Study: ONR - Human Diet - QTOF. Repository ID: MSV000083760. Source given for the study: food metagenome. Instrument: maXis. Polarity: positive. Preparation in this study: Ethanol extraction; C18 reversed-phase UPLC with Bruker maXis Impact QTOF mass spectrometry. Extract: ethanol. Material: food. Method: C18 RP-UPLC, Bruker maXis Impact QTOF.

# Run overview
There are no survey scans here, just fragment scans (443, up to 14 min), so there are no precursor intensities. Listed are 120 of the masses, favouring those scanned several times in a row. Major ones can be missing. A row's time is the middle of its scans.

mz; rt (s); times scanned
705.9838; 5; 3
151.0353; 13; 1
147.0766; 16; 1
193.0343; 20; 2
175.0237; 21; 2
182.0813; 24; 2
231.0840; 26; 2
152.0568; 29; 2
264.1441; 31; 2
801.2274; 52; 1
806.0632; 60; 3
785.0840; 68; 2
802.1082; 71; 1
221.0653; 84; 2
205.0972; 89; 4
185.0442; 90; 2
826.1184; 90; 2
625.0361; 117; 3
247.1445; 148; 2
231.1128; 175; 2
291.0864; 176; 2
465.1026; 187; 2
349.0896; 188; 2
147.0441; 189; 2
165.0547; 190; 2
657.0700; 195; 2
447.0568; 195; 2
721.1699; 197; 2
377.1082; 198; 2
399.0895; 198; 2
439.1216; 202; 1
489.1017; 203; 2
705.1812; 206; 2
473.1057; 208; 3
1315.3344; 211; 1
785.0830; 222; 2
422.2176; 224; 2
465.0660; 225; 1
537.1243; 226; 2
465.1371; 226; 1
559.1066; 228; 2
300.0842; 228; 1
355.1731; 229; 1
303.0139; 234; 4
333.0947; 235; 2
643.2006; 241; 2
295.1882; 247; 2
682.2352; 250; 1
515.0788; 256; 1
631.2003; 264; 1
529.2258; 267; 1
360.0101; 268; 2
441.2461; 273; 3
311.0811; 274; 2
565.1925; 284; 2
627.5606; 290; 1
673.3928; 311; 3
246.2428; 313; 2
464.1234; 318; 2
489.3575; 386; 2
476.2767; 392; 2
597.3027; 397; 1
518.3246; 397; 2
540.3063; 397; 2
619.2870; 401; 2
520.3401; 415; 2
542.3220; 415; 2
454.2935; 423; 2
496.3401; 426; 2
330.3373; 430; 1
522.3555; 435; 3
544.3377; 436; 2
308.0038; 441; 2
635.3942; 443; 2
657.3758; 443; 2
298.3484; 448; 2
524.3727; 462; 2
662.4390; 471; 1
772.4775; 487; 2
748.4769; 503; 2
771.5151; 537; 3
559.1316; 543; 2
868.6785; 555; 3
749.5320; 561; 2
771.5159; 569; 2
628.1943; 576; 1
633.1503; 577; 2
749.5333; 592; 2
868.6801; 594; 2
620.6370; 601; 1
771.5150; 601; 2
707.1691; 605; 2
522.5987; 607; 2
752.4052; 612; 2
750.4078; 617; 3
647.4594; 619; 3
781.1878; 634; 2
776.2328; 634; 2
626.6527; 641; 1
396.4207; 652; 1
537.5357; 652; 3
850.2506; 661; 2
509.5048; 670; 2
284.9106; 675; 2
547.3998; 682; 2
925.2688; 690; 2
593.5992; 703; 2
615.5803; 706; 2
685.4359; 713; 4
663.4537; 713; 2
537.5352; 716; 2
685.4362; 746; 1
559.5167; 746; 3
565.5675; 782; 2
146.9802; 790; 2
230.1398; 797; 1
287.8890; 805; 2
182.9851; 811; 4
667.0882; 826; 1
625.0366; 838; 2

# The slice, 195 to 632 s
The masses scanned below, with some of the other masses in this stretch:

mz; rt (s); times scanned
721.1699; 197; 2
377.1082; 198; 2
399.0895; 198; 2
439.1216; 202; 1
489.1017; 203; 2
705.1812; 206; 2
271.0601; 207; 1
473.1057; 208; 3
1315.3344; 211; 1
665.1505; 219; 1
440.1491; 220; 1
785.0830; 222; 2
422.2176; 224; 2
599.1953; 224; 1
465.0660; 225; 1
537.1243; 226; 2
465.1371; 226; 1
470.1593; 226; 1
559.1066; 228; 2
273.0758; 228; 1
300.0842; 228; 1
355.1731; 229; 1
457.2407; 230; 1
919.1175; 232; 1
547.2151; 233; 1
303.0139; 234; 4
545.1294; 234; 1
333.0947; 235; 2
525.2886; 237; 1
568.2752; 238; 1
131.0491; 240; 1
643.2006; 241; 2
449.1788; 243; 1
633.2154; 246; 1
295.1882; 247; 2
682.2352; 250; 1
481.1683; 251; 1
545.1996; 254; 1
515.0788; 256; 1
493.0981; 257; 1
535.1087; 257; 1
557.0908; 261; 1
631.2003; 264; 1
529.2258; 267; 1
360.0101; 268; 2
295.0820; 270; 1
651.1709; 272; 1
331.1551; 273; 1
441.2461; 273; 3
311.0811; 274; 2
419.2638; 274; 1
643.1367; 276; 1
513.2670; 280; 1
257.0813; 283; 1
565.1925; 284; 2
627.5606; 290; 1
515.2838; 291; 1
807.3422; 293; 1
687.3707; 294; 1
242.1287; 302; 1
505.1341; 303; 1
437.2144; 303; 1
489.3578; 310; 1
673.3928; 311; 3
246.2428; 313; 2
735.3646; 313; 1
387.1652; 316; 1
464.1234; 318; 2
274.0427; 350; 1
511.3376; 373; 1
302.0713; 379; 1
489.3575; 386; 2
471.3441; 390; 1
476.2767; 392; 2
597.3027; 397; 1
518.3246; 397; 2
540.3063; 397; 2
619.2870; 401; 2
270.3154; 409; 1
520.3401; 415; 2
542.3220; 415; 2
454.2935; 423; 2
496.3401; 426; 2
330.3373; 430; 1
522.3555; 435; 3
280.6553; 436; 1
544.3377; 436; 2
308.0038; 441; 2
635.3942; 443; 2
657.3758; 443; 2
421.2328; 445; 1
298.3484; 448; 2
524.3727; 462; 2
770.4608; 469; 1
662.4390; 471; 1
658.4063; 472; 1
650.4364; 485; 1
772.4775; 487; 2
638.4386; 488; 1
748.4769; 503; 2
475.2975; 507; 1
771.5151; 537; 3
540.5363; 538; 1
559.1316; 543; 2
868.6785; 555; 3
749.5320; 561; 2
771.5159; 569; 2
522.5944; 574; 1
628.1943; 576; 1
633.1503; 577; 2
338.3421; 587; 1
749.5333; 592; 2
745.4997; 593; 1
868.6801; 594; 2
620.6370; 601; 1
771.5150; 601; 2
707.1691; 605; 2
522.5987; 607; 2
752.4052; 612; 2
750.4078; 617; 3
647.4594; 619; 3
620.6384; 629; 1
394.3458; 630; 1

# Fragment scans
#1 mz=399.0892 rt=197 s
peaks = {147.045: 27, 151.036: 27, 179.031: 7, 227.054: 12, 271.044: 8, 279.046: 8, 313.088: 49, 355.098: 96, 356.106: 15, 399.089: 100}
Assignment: Best ion formula, uncertain: C15H20NaO11+. This scan alone may not settle the call.

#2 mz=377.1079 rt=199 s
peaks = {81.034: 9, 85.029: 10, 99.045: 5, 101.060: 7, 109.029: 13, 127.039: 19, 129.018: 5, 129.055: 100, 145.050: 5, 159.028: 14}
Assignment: Tentatively Furaneol 4-(6-malonylglucoside), CC1=C(OC2OC(COC(=O)CC(=O)O)C(O)C(O)C2O)C(=O)C(C)O1 or a related isomer (C15H20O11, [M+H]+).
Peaks:
145.050 = C6H9O4+
129.055 = C6H9O3+
129.018 = C5H5O4+
127.039 = C6H7O3+
109.029 = C6H5O2+
101.060 = C5H9O2+
99.045 = C5H7O2+
85.029 = C4H5O2+
81.034 = C5H5O+

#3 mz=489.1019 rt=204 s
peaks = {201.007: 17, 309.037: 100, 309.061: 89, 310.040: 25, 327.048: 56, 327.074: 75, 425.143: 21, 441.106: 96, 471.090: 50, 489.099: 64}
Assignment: Ion C21H22NaO12+, likely [M+Na]+ of C21H22O12; structure open. This scan alone may not settle the call.
Peaks:
489.099 = precursor
471.090 = C21H20NaO11+ (H2O lost)
327.048 = C15H12NaO7+
309.061 = C14H13O8+
309.037 = C15H10NaO6+

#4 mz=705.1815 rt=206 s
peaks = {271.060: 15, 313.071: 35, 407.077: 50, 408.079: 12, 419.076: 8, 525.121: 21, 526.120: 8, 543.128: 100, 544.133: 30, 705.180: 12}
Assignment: Ion formula C36H33O15+; adduct and structure open.
Peaks:
705.180 = precursor
543.128 = C30H23O10+
525.121 = C30H21O9+
419.076 = C23H15O8+
407.077 = C22H15O8+
313.071 = C17H13O6+
271.060 = C15H11O5+

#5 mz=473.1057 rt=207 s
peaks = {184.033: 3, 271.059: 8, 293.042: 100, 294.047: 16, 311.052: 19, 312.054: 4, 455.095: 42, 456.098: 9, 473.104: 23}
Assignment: Ion C21H22NaO11+, likely [M+Na]+ of C21H22O11; structure open.
Peaks:
473.104 = precursor
455.095 = C21H20NaO10+ (H2O lost)
311.052 = C15H12NaO6+
293.042 = C15H10NaO5+
271.059 = C13H12NaO5+

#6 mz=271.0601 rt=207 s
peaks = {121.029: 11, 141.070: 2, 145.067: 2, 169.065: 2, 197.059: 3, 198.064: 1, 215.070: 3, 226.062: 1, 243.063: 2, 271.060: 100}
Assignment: Ion formula C15H11O5+; adduct and structure open.
Peaks:
271.060 = precursor
215.070 = C13H11O3+ (C2O2 lost)
197.059 = C13H9O2+ (C2H2O3 lost)
169.065 = C12H9O+
141.070 = C11H9+
121.029 = C7H5O2+

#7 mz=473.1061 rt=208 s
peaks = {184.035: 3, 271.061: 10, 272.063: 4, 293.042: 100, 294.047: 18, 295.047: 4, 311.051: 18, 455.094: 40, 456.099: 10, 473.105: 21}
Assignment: Ion C21H22NaO11+, likely [M+Na]+ of C21H22O11; structure open.
Peaks:
473.105 = precursor
293.042 = C15H10NaO5+
271.061 = C15H11O5+

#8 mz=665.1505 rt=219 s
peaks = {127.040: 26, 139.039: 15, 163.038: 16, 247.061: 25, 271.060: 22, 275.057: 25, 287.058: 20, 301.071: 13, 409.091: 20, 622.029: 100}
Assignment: Ion C33H29O15+, likely [M+H]+ of C33H28O15; structure open.
Peaks:
409.091 = C22H17O8+
301.071 = C16H13O6+
271.060 = C15H11O5+
247.061 = C13H11O5+
163.038 = C9H7O3+
139.039 = C7H7O3+
127.040 = C6H7O3+
Structure candidates for C33H28O15 [M+H]+, most likely first:
10% O=C(O)CC(=O)OC1Cc2c(O)cc(O)c(C3c4c(O)cc(O)cc4OC(c4ccc(O)c(O)c4)C3O)c2OC1c1ccc(O)c(O)c1 (in silico)
90% something else

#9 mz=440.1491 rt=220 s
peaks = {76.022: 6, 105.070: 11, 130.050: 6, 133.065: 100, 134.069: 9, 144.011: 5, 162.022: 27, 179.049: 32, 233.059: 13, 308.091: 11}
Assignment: Ion C19H26N3O7S+, likely [M+H]+ of C19H25N3O7S; structure open. Likely class: Carboxylic acids and derivatives.
Peaks:
308.091 = C10H18N3O6S+
162.022 = C5H8NO3S+
144.011 = C5H6NO2S+
133.065 = C9H9O+
130.050 = C5H8NO3+
105.070 = C8H9+
76.022 = C2H6NS+
Structure candidates for C19H25N3O7S [M+H]+, most likely first:
18% O=C(O)CNC(=O)C(CS)NC(=O)CCC(NCC=Cc1ccc(O)cc1)C(=O)O (in silico)
13% NC(CCC(=O)NC(CSC(CC=O)c1ccccc1)C(=O)NCC(=O)O)C(=O)O
9% NC(CCC(=O)NC(CSCC=Cc1ccc(O)cc1)C(=O)NCC(=O)O)C(=O)O
60% something else

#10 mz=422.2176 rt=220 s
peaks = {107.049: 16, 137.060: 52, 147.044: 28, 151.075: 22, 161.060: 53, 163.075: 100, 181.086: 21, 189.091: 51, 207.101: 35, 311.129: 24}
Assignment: Ion C22H32NO7+, likely [M+NH4]+ of C22H28O7; structure open.
Peaks:
311.129 = C19H19O4+
207.101 = C12H15O3+
189.091 = C12H13O2+
181.086 = C10H13O3+
163.075 = C10H11O2+
161.060 = C10H9O2+
151.075 = C9H11O2+
147.044 = C9H7O2+
137.060 = C8H9O2+
107.049 = C7H7O+

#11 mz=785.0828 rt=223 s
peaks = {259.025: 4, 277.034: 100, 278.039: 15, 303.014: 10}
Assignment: Ion C34H25O22+, likely [M+H]+ of C34H24O22; structure open. Likely class: Tannins.
Peaks:
277.034 = C13H9O7+

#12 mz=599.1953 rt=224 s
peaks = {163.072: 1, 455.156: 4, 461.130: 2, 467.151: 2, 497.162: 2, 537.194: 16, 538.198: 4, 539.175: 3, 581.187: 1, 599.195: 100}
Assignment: Ion C25H36NaO15+, likely [M+Na]+ of C25H36O15; structure open.
Peaks:
539.175 = C23H32NaO13+ (C2H4O2 lost)
537.194 = C24H34NaO12+ (CH2O3 lost)
497.162 = C21H30NaO12+
461.130 = C19H25O13+
455.156 = C21H27O11+
Structure candidates for C25H36O15 [M+Na]+, most likely first:
49% CC(O)(CC(=O)O)CC(=O)OCC1OC(OCCc2ccc(O)cc2)C(OC2OCC(O)(CO)C2O)C(O)C1O
4% CC(O)(CC(=O)O)CC(=O)OCC1OC(OCCc2ccc(O)cc2)C(O)C(OC2OCC(O)C(O)C2O)C1O (in silico)
47% something else

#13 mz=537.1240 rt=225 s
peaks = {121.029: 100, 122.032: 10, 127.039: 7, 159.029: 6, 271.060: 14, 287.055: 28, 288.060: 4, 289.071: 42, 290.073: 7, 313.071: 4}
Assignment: Ion C24H25O14+, likely [M+H]+ of C24H24O14; structure open.
Peaks:
313.071 = C17H13O6+
289.071 = C15H13O6+
287.055 = C15H11O6+
271.060 = C15H11O5+
159.029 = C6H7O5+
127.039 = C6H7O3+
121.029 = C7H5O2+
Structure candidates for C24H24O14 [M+H]+, most likely first:
11% O=C(O)CC(=O)OCC1OC(OC2=C(c3ccc(O)c(O)c3)OC3C=C(O)C=C(O)C3=C2)C(O)C(O)C1O
5% O=C(O)CC(=O)OCC1OC(Oc2cc(O)cc(O)c2C(=O)CC(=O)c2ccc(O)cc2)C(O)C(O)C1O (in silico)
84% something else

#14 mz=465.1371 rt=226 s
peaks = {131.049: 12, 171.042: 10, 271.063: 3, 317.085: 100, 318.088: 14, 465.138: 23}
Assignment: Ion C20H26NaO11+, likely [M+Na]+ of C20H26O11; structure open. Likely class: Cinnamic acids and derivatives.
Peaks:
465.138 = precursor
317.085 = C11H18NaO9+
171.042 = C9H8NaO2+
131.049 = C9H7O+
Structure candidates for C20H26O11 [M+Na]+, most likely first:
7% O=C(C=Cc1ccccc1)OC1OC(COC2OCC(O)C(O)C2O)C(O)C(O)C1O
4% O=C(C=Cc1ccccc1)OC1OC(COC2OCC(O)(CO)C2O)C(O)C(O)C1O (in silico)
89% something else

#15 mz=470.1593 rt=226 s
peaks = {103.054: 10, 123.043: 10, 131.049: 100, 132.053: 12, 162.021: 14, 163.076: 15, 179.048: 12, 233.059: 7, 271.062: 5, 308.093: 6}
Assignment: Ion C20H28N3O8S+, likely [M+H]+ of C20H27N3O8S; structure open.
Peaks:
179.048 = C5H11N2O3S+
163.076 = C10H11O2+
131.049 = C9H7O+
123.043 = C7H7O2+
103.054 = C8H7+
Structure candidates for C20H27N3O8S [M+H]+, most likely first:
23% COc1cc(C=CCSCC(NC(=O)CCC(N)C(=O)O)C(=O)NCC(=O)O)ccc1O
5% COc1cc(C=CCNC(CCC(=O)NC(CS)C(=O)NCC(=O)O)C(=O)O)ccc1O (in silico)
72% something else

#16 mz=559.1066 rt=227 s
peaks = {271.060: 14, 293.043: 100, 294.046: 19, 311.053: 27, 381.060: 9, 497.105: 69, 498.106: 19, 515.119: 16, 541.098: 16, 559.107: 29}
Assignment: Appears at about the same time as scan 13, and the two masses fit one molecule, C24H24O14, as [M+H]+ there and [M+Na]+ here. So this ion is probably C24H24NaO14+.
Peaks:
559.107 = precursor
497.105 = C23H22NaO11+ (CH2O3 lost)
381.060 = C20H13O8+
311.053 = C15H12NaO6+
293.043 = C15H10NaO5+
271.060 = C15H11O5+
Structure candidates for C24H24O14 [M+Na]+, most likely first:
13% O=C(O)CC(=O)OCC1OC(OC2=C(c3ccc(O)c(O)c3)OC3=CC(O)C=C(O)C3=C2)C(O)C(O)C1O (in silico)
87% something else

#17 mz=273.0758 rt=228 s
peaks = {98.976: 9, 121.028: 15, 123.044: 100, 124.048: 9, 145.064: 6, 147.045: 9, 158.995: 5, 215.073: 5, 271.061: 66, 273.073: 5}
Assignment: Ion formula C15H13O5+; adduct and structure open.
Peaks:
273.073 = precursor
147.045 = C9H7O2+
145.064 = C10H9O+
123.044 = C7H7O2+
121.028 = C7H5O2+

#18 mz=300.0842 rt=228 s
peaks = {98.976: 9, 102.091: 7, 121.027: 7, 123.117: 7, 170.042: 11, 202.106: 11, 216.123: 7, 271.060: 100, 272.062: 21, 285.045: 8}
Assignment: Best ion formula, uncertain: C14H15NNaO5+. This ion alone may not settle the call.

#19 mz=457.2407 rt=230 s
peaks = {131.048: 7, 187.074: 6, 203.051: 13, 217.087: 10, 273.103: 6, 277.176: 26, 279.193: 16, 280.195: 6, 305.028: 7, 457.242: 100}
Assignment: Best ion formula, uncertain: C21H38NaO9+.

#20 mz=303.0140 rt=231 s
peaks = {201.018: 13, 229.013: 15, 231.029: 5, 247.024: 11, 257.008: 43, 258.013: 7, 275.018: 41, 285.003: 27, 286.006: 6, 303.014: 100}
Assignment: C14H6O8, seen as [M+H]+. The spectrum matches Ellagic acid, O=c1oc2c(O)c(O)cc3c(=O)oc4c(O)c(O)cc1c4c23 (MSI level 2).
Peaks:
303.014 = precursor
275.018 = C13H7O7+ (CO lost)
247.024 = C12H7O6+ (C2O2 lost)
231.029 = C12H7O5+ (C2O3 lost)

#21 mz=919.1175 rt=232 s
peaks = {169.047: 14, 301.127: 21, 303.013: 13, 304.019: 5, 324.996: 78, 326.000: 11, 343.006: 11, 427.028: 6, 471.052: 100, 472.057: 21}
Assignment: Best ion formula, uncertain: C40H32NaO24+.
Peaks:
427.028 = C18H12NaO11+
343.006 = C14H8NaO9+
169.047 = C6H10NaO4+

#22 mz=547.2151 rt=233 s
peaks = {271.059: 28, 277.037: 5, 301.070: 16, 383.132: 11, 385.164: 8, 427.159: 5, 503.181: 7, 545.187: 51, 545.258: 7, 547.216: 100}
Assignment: Best ion formula, uncertain: C26H36NaO11+.

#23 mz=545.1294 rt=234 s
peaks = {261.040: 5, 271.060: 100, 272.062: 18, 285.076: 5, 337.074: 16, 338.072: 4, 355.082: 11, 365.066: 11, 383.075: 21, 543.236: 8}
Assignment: Best ion formula, uncertain: C26H25O13+.
Peaks:
365.066 = C20H13O7+
355.082 = C19H15O7+
285.076 = C16H13O5+
271.060 = C15H11O5+
261.040 = C13H9O6+

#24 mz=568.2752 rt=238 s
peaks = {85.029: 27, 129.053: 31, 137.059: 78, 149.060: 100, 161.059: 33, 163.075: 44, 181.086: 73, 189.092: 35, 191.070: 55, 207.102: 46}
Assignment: Ion C28H42NO11+, likely [M+NH4]+ of C28H38O11; structure open.
Peaks:
207.102 = C12H15O3+
191.070 = C11H11O3+
189.092 = C12H13O2+
181.086 = C10H13O3+
163.075 = C10H11O2+
149.060 = C9H9O2+
137.059 = C8H9O2+
85.029 = C4H5O2+

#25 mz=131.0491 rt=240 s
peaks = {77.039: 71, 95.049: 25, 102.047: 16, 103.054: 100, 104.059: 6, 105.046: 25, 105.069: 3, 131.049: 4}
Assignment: Ion formula C9H7O+; adduct and structure open.
Peaks:
131.049 = precursor
103.054 = C8H7+ (CO lost)
102.047 = C8H6+•
77.039 = C6H5+ (C3H2O lost)

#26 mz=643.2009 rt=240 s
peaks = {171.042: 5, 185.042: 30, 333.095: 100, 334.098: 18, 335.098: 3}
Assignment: Ion formula C30H36NaO14+; adduct and structure open.
Peaks:
333.095 = C15H18NaO7+
185.042 = C6H10NaO5+
171.042 = C9H8NaO2+

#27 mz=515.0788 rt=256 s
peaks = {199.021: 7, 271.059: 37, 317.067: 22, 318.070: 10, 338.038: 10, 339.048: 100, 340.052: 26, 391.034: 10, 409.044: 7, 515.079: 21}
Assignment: Ion C22H20NaO13+, likely [M+Na]+ of C22H20O13; structure open.

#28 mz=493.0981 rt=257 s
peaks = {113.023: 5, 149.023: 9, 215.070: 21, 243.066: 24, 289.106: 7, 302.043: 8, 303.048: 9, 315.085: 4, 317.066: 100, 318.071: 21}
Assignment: Appears at about the same time as scan 27, and the two masses fit one molecule, C22H20O13, as [M+Na]+ there and [M+H]+ here. [M+H]+ of C22H20O13; probably COc1cc(-c2oc3cc(O)cc(O)c3c(=O)c2OC2OC(C(=O)O)C(O)C(O)C2O)ccc1O or a near isomer.
Peaks:
317.066 = C16H13O7+
243.066 = C14H11O4+
215.070 = C13H11O3+
149.023 = C8H5O3+
113.023 = C5H5O3+

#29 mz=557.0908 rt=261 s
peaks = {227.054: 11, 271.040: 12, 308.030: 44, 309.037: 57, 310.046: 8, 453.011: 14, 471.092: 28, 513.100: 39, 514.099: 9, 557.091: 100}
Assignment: Ion C24H22NaO14+, likely [M+Na]+ of C24H22O14; structure open.
Peaks:
557.091 = precursor
513.100 = C23H22NaO12+ (CO2 lost)
471.092 = C23H19O11+ (CH3NaO3 lost)
310.046 = C15H11NaO6+•
309.037 = C15H10NaO6+
308.030 = C15H9NaO6+•
227.054 = C8H12NaO6+
Structure candidates for C24H22O14 [M+Na]+, most likely first:
49% UNII-Y21Y84KXUM, O=C(O)CC(=O)OCC1OC(Oc2c(-c3ccc(O)cc3)oc3cc(O)cc(O)c3c2=O)C(O)C(O)C1O
13% O=C(O)CC(=O)OC1C(O)C(CO)OC(Oc2c(-c3ccc(O)cc3)oc3cc(O)cc(O)c3c2=O)C1O
11% O=C(O)CC(=O)OC1C(CO)OC(Oc2c(-c3ccc(O)cc3)oc3cc(O)cc(O)c3c2=O)C(O)C1O
27% something else

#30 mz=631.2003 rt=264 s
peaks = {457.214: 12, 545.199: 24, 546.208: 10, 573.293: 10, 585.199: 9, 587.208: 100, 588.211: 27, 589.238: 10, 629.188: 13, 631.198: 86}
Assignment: Best ion formula, uncertain: C29H36NaO14+.

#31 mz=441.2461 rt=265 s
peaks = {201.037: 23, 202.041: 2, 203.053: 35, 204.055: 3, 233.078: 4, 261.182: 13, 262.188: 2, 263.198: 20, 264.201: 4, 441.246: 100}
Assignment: Ion C21H38NaO8+, likely [M+Na]+ of C21H38O8; structure open.
Peaks:
441.246 = precursor
263.198 = C15H28NaO2+
261.182 = C15H26NaO2+
203.053 = C6H12NaO6+
201.037 = C6H10NaO6+

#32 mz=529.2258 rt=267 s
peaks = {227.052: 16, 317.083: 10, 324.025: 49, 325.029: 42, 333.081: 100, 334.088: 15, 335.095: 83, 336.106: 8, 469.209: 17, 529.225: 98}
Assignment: Ion C23H38NaO12+, likely [M+Na]+ of C23H38O12; structure open.
Peaks:
529.225 = precursor
335.095 = C11H20NaO10+
333.081 = C11H18NaO10+
227.052 = C8H12NaO6+

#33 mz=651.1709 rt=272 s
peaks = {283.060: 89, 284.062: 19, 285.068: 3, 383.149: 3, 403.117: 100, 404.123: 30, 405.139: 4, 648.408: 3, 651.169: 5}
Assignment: Best ion formula, uncertain: C33H31O14+.
Peaks:
651.169 = precursor
403.117 = C24H19O6+
283.060 = C16H11O5+

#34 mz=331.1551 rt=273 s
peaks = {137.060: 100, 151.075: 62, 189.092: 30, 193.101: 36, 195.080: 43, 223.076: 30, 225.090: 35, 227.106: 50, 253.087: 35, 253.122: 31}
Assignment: Ion C19H23O5+, likely [M+H]+ of C19H22O5; structure open.
Peaks:
253.122 = C17H17O2+ (C2H6O3 lost)
253.087 = C16H13O3+
225.090 = C15H13O2+
195.080 = C14H11O+
193.101 = C15H13+
189.092 = C12H13O2+
151.075 = C9H11O2+
137.060 = C8H9O2+

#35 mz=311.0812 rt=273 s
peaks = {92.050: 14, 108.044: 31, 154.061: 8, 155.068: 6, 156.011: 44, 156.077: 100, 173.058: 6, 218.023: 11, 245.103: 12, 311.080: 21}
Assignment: [M+H]+ of C12H14N4O4S, probably Sulfadimethoxine, COc1cc(NS(=O)(=O)c2ccc(N)cc2)nc(OC)n1. Likely class: Benzene and substituted derivatives.
Peaks:
311.080 = precursor
245.103 = C12H13N4O2+ (H2O2S lost)
218.023 = C6H8N3O4S+ (piece *S(=O)(=O)Nc1cc(OC)nc(OC)n1)
156.077 = C6H10N3O2+ (piece *Nc1cc(OC)nc(OC)n1)
156.011 = C6H6NO2S+ (piece *S(=O)(=O)c1ccc(N)cc1)
154.061 = C6H8N3O2+ (piece *Nc1cc(OC)nc(OC)n1)
108.044 = C6H6NO+
92.050 = C6H6N+ (piece *c1ccc(N)cc1)
Structure candidates for C12H14N4O4S [M+H]+, most likely first:
79% Sulfadimethoxine, COc1cc(NS(=O)(=O)c2ccc(N)cc2)nc(OC)n1
9% sulphamoprine, COc1cc(OC)nc(NS(=O)(=O)c2ccc(N)cc2)n1
5% Sulfadoxine, COc1ncnc(NS(=O)(=O)c2ccc(N)cc2)c1OC
7% something else

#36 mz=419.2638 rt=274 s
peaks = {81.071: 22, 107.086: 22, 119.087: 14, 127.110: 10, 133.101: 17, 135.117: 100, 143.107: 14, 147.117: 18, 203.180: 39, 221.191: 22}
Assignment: Comes out with scan 31, and the two masses fit one molecule, C21H38O8, as [M+Na]+ there and [M+H]+ here. The ion is then C21H39O8+.
Peaks:
221.191 = C15H25O+
203.180 = C15H23+
147.117 = C11H15+
143.107 = C8H15O2+
135.117 = C10H15+
133.101 = C10H13+
119.087 = C9H11+
107.086 = C8H11+
81.071 = C6H9+

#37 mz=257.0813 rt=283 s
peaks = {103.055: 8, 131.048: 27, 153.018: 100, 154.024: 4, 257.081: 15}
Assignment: Tentatively Pinocembrin, O=C1CC(c2ccccc2)Oc2cc(O)cc(O)c21 or a related isomer (C15H12O4, [M+H]+). This scan alone may not settle the call.
Peaks:
257.081 = precursor
153.018 = C7H5O4+
131.048 = C9H7O+
103.055 = C8H7+
Structure candidates for C15H12O4 [M+H]+, most likely first:
38% Pinocembrin, O=C1CC(c2ccccc2)Oc2cc(O)cc(O)c21
12% Pinocembrin chalcone, O=C(C=Cc1ccccc1)c1c(O)cc(O)cc1O
50% something else

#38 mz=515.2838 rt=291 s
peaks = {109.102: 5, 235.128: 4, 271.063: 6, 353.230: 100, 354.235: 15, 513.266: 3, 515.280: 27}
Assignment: Ion C24H44NaO10+, likely [M+Na]+ of C24H44O10; structure open.
Peaks:
515.280 = precursor
353.230 = C18H34NaO5+
109.102 = C8H13+

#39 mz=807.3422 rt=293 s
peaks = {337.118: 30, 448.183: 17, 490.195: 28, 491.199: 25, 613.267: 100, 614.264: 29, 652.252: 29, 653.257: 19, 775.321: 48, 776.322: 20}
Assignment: Ion C41H51N4O13+, likely [M+H]+ of C41H50N4O13; structure open.
Peaks:
775.321 = C40H47N4O12+ (CH4O lost)
653.257 = C33H39N3O11+•
652.252 = C33H38N3O11+
614.264 = C38H36N3O5+
491.199 = C19H31N4O11+
490.195 = C24H30N2O9+•
448.183 = C19H30NO11+
337.118 = C19H17N2O4+
Structure candidates for C41H50N4O13 [M+H]+, most likely first:
50% C=CC1=C(C)C(Cc2[nH]c(C3c4[nH]c(Cc5[nH]c(C=O)c(C)c5CCOC5OC(CO)C(O)C(O)C5O)c(C)c4C(=O)C3C(=O)OC)c(CCC(=O)O)c2C)NC1=O
50% something else

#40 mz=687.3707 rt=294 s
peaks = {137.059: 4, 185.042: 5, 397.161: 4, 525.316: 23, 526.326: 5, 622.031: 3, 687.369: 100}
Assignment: Ion C36H56NaO11+, likely [M+Na]+ of C36H56O11; structure open.

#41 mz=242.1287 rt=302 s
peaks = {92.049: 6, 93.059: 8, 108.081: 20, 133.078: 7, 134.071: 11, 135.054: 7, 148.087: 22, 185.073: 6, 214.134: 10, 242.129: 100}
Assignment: Ion C14H16N3O+, likely [M+H]+ of C14H15N3O; structure open.
Peaks:
242.129 = precursor
214.134 = C13H16N3+ (CO lost)
148.087 = C8H10N3+ (C6H6O lost)
134.071 = C7H8N3+
108.081 = C7H10N+
92.049 = C6H6N+
Structure candidates for C14H15N3O [M+H]+, most likely first:
29% Cyprodinil-TP-CGA-275535, Cc1cc(C2CC2)nc(Nc2cccc(O)c2)n1
23% 4-[(4-cyclopropyl-6-methylpyrimidin-2-yl)amino]phenol, Cc1cc(C2CC2)nc(Nc2ccc(O)cc2)n1
48% something else

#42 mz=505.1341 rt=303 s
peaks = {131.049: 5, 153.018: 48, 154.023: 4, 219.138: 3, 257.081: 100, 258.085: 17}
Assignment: Ion formula C24H25O12+; adduct and structure open.
Peaks:
257.081 = C15H13O4+
153.018 = C7H5O4+
131.049 = C9H7O+

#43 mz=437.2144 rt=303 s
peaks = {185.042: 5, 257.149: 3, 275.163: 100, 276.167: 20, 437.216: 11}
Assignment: Ion C21H34NaO8+, likely [M+Na]+ of C21H34O8; structure open.
Peaks:
437.216 = precursor
275.163 = C15H24NaO3+
185.042 = C6H10NaO5+

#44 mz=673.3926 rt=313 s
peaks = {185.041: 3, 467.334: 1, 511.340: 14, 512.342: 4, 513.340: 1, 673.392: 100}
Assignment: Ion C36H58NaO10+, likely [M+Na]+ of C36H58O10; structure open. Likely class: Prenol lipids.
Peaks:
673.392 = precursor
511.340 = C30H48NaO5+
Structure candidates for C36H58O10 [M+Na]+, most likely first:
7% Pedunculoside, CC1CCC2(C(=O)OC3OC(CO)C(O)C(O)C3O)CCC3(C)C(=CCC4C5(C)CCC(O)C(C)(CO)C5CCC43C)C2C1(C)O
4% CC1C(CO)CCC2(C(=O)OC3OC(CO)C(O)C(O)C3O)CCC3(C)C(=CCC4C5(C)CC(O)C(O)C(C)(C)C5CCC43C)C12
3% Rosamultin, CC1CCC2(C(=O)OC3OC(CO)C(O)C(O)C3O)CCC3(C)C(=CCC4C5(C)CC(O)C(O)C(C)(C)C5CCC43C)C2C1(C)O
86% something else

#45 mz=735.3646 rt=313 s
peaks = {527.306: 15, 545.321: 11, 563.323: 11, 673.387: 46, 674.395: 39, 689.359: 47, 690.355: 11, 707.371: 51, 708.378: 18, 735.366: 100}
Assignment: Losses from the precursor: CO to 707.371, CH2O2 to 689.359.

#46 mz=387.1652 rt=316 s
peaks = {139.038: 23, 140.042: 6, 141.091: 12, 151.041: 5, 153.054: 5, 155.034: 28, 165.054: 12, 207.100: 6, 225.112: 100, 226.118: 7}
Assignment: Losses from the precursor: C6H10O5 to 225.112. Small ions: 153.054 C8H9O3+, 141.091 C8H13O2+.

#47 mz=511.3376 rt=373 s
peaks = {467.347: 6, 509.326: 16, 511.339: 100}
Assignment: Best ion formula, uncertain: C30H48NaO5+. This scan alone may not settle the call.

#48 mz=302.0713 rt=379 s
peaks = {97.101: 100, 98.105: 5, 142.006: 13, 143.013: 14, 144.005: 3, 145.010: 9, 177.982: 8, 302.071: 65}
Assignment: C14H17Cl2NO2, seen as [M+H]+. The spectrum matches Fenhexamid, CC1(C(=O)Nc2ccc(O)c(Cl)c2Cl)CCCCC1 (MSI level 2).
Peaks:
302.071 = precursor
177.982 = C6H6Cl2NO+ (piece *Nc1ccc(O)c(Cl)c1Cl)
142.006 = C6H5ClNO+
97.101 = C7H13+ (piece *C1(C)CCCCC1)

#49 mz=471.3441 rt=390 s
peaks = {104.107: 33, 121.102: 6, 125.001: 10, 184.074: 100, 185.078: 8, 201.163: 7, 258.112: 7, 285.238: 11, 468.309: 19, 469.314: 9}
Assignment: Small ions: 121.102 C9H13+, 104.107 C5H14NO+. Often a marker: 104.107 (choline); isomers are possible.

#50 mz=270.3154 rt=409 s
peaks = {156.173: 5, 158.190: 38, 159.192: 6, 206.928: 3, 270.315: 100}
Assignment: Best ion formula, uncertain: C18H40N+. Possibly formed in the source.
Peaks:
270.315 = precursor
158.190 = C10H24N+

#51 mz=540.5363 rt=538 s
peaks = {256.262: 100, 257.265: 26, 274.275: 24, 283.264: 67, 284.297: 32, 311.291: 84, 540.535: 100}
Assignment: Best ion formula, uncertain: C34H70NO3+. This scan alone may not settle the call.

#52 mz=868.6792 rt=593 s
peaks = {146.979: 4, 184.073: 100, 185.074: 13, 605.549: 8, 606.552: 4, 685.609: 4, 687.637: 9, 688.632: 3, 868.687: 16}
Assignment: Likely the lipid PC 42:3 (C50H94NO8P, [M+H]+).
Peaks:
868.687 = precursor
605.549 = C39H73O4+
184.073 = C5H15NO4P+

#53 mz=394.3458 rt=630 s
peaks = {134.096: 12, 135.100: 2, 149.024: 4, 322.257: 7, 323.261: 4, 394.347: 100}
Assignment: Tentatively DODPA, CC(C)(C)CC(C)(C)c1ccc(Nc2ccc(C(C)(C)CC(C)(C)C)cc2)cc1 (C28H43N, [M+H]+).
Peaks:
394.347 = precursor
323.261 = C23H33N+•
134.096 = C9H12N+
Structure candidates for C28H43N [M+H]+, most likely first:
54% DODPA, CC(C)(C)CC(C)(C)c1ccc(Nc2ccc(C(C)(C)CC(C)(C)C)cc2)cc1
7% CCCCCC(C)(C)c1ccc(Nc2ccc(C(C)(C)CCCCC)cc2)cc1
3% CCC(C)(C)C(C)(C)c1ccc(Nc2ccc(C(C)(C)C(C)(C)CC)cc2)cc1
36% something else

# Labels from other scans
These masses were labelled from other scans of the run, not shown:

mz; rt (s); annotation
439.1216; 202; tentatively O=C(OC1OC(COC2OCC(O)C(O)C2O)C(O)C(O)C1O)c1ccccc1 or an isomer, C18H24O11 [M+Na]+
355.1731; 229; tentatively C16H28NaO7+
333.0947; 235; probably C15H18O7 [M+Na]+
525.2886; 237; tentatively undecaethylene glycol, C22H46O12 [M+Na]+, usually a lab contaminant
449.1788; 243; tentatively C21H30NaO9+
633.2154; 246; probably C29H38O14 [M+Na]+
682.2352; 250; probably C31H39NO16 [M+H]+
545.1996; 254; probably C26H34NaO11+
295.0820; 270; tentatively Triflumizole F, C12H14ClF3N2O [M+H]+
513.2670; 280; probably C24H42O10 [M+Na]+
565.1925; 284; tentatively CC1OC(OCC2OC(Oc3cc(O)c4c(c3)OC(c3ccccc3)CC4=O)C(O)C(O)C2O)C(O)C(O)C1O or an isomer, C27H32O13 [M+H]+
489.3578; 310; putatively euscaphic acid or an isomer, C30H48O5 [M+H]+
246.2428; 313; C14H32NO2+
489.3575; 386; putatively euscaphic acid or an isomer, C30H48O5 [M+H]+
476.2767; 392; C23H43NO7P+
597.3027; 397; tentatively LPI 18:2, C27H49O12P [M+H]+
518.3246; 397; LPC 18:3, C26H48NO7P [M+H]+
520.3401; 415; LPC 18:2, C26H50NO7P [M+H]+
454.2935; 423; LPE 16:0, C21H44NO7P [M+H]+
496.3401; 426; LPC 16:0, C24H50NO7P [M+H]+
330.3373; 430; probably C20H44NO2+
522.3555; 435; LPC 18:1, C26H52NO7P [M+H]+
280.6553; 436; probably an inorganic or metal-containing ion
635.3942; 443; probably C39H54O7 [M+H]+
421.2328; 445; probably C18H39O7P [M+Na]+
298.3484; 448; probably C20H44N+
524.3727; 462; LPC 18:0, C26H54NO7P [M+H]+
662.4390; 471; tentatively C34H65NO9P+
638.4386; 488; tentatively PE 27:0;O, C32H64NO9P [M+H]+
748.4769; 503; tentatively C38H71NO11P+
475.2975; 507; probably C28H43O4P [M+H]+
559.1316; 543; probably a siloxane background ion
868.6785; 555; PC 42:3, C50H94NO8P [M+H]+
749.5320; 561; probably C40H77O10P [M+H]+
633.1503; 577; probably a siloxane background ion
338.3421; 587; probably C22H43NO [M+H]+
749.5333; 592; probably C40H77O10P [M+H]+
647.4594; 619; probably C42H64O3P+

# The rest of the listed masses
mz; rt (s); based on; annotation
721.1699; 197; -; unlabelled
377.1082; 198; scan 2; tentatively Furaneol 4-(6-malonylglucoside) or an isomer, C15H20O11 [M+H]+
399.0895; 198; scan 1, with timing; probably [M+Na]+ of the molecule that gives 377.1082 (tentatively Furaneol 4-(6-malonylglucoside) or an isomer)
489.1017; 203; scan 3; probably C21H22O12 [M+Na]+
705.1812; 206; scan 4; C36H33O15+
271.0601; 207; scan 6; C15H11O5+
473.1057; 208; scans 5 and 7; probably C21H22O11 [M+Na]+
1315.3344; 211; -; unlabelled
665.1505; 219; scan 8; probably C33H28O15 [M+H]+
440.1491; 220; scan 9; probably C19H25N3O7S [M+H]+
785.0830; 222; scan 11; probably C34H24O22 [M+H]+
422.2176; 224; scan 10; probably C22H28O7 [M+NH4]+
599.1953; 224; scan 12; probably C25H36O15 [M+Na]+
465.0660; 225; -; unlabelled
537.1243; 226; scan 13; probably C24H24O14 [M+H]+
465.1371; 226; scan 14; probably C20H26O11 [M+Na]+
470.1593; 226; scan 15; probably C20H27N3O8S [M+H]+
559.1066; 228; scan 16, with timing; probably [M+Na]+ of the molecule that gives 537.1243 (C24H24O14)
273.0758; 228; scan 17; C15H13O5+
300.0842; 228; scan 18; tentatively C14H15NNaO5+
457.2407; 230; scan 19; tentatively C21H38NaO9+
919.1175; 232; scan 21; tentatively C40H32NaO24+
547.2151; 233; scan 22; tentatively C26H36NaO11+
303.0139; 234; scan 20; putatively Ellagic acid, C14H6O8 [M+H]+
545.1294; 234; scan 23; tentatively C26H25O13+
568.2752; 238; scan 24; probably C28H38O11 [M+NH4]+
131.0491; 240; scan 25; C9H7O+
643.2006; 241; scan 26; C30H36NaO14+
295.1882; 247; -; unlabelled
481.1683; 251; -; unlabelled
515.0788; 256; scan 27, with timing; probably [M+Na]+ of the molecule that gives 493.0981 (C22H20O13)
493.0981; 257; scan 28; likely COc1cc(-c2oc3cc(O)cc(O)c3c(=O)c2OC2OC(C(=O)O)C(O)C(O)C2O)ccc1O or an isomer, C22H20O13 [M+H]+
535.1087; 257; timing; probably [M+H]+ of the molecule that gives 557.0908 (C24H22O14)
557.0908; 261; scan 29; probably C24H22O14 [M+Na]+
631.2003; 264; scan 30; tentatively C29H36NaO14+
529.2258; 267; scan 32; probably C23H38O12 [M+Na]+
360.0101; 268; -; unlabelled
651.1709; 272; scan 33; tentatively C33H31O14+
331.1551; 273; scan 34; probably C19H22O5 [M+H]+
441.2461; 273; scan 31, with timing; probably [M+Na]+ of the molecule that gives 419.2638 (C21H38O8)
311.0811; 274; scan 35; likely Sulfadimethoxine, C12H14N4O4S [M+H]+, often an added standard
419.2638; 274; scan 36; probably C21H38O8 [M+H]+
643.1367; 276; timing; probably [2M+Na]+ of the molecule that gives 311.0811 (likely Sulfadimethoxine), often an added standard
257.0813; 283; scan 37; tentatively Pinocembrin or an isomer, C15H12O4 [M+H]+
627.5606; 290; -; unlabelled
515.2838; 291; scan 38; probably C24H44O10 [M+Na]+
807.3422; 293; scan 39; probably C41H50N4O13 [M+H]+
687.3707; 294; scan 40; probably C36H56O11 [M+Na]+
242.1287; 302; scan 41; probably C14H15N3O [M+H]+
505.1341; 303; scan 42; C24H25O12+
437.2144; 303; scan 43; probably C21H34O8 [M+Na]+
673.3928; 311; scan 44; probably C36H58O10 [M+Na]+
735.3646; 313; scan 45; unlabelled
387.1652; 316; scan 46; unlabelled
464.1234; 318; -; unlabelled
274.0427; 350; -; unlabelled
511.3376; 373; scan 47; tentatively C30H48NaO5+
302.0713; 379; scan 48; putatively Fenhexamid, C14H17Cl2NO2 [M+H]+
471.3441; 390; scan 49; unlabelled
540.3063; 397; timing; probably [M+Na]+ of the molecule that gives 518.3246 (LPC 18:3)
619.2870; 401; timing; probably [M+Na]+ of the molecule that gives 597.3027 (tentatively LPI 18:2)
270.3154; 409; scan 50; tentatively C18H40N+
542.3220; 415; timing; probably [M+Na]+ of the molecule that gives 520.3401 (LPC 18:2)
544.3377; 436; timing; probably [M+Na]+ of the molecule that gives 522.3555 (LPC 18:1)
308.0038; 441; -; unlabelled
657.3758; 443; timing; probably [M+Na]+ of the molecule that gives 635.3942 (C39H54O7)
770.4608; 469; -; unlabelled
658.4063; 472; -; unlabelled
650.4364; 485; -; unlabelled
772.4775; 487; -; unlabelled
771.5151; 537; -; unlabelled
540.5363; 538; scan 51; tentatively C34H70NO3+
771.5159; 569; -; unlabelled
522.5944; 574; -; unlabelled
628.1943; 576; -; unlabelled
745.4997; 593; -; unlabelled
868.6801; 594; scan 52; likely PC 42:3, C50H94NO8P [M+H]+
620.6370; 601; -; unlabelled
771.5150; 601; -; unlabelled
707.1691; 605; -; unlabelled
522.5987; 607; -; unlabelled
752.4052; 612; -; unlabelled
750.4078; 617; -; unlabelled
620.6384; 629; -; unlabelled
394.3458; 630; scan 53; tentatively DODPA, C28H43N [M+H]+, usually a lab contaminant

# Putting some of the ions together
- At 198 s, 2 masses probably come from one molecule, tentatively Furaneol 4-(6-malonylglucoside) or an isomer (C15H20O11): 377.1082 [M+H]+ and 399.0895 [M+Na]+.
- At 226 s, 2 masses probably come from one molecule, C24H24O14: 537.1243 [M+H]+ and 559.1066 [M+Na]+.
- At 257 s, 2 masses probably come from one molecule, likely COc1cc(-c2oc3cc(O)cc(O)c3c(=O)c2OC2OC(C(=O)O)C(O)C(O)C2O)ccc1O or an isomer (C22H20O13): 493.0981 [M+H]+ and 515.0788 [M+Na]+.
- At 261 s, 2 masses probably come from one molecule, C24H22O14: 557.0908 [M+Na]+ and 535.1087 [M+H]+.
- At 274 s, 2 masses probably come from one molecule, likely Sulfadimethoxine (C12H14N4O4S), often an added standard: 311.0811 [M+H]+ and 643.1367 [2M+Na]+.
- At 274 s, 2 masses probably come from one molecule, C21H38O8: 419.2638 [M+H]+ and 441.2461 [M+Na]+.
- At 397 s, 2 masses probably come from one molecule, tentatively LPI 18:2 (C27H49O12P): 597.3027 [M+H]+ and 619.2870 [M+Na]+.
- At 397 s, 2 masses probably come from one molecule, LPC 18:3 (C26H48NO7P): 518.3246 [M+H]+ and 540.3063 [M+Na]+.
- At 415 s, 2 masses probably come from one molecule, LPC 18:2 (C26H50NO7P): 520.3401 [M+H]+ and 542.3220 [M+Na]+.
- At 435 s, 2 masses probably come from one molecule, LPC 18:1 (C26H52NO7P): 522.3555 [M+H]+ and 544.3377 [M+Na]+.
- At 443 s, 2 masses probably come from one molecule, C39H54O7: 635.3942 [M+H]+ and 657.3758 [M+Na]+.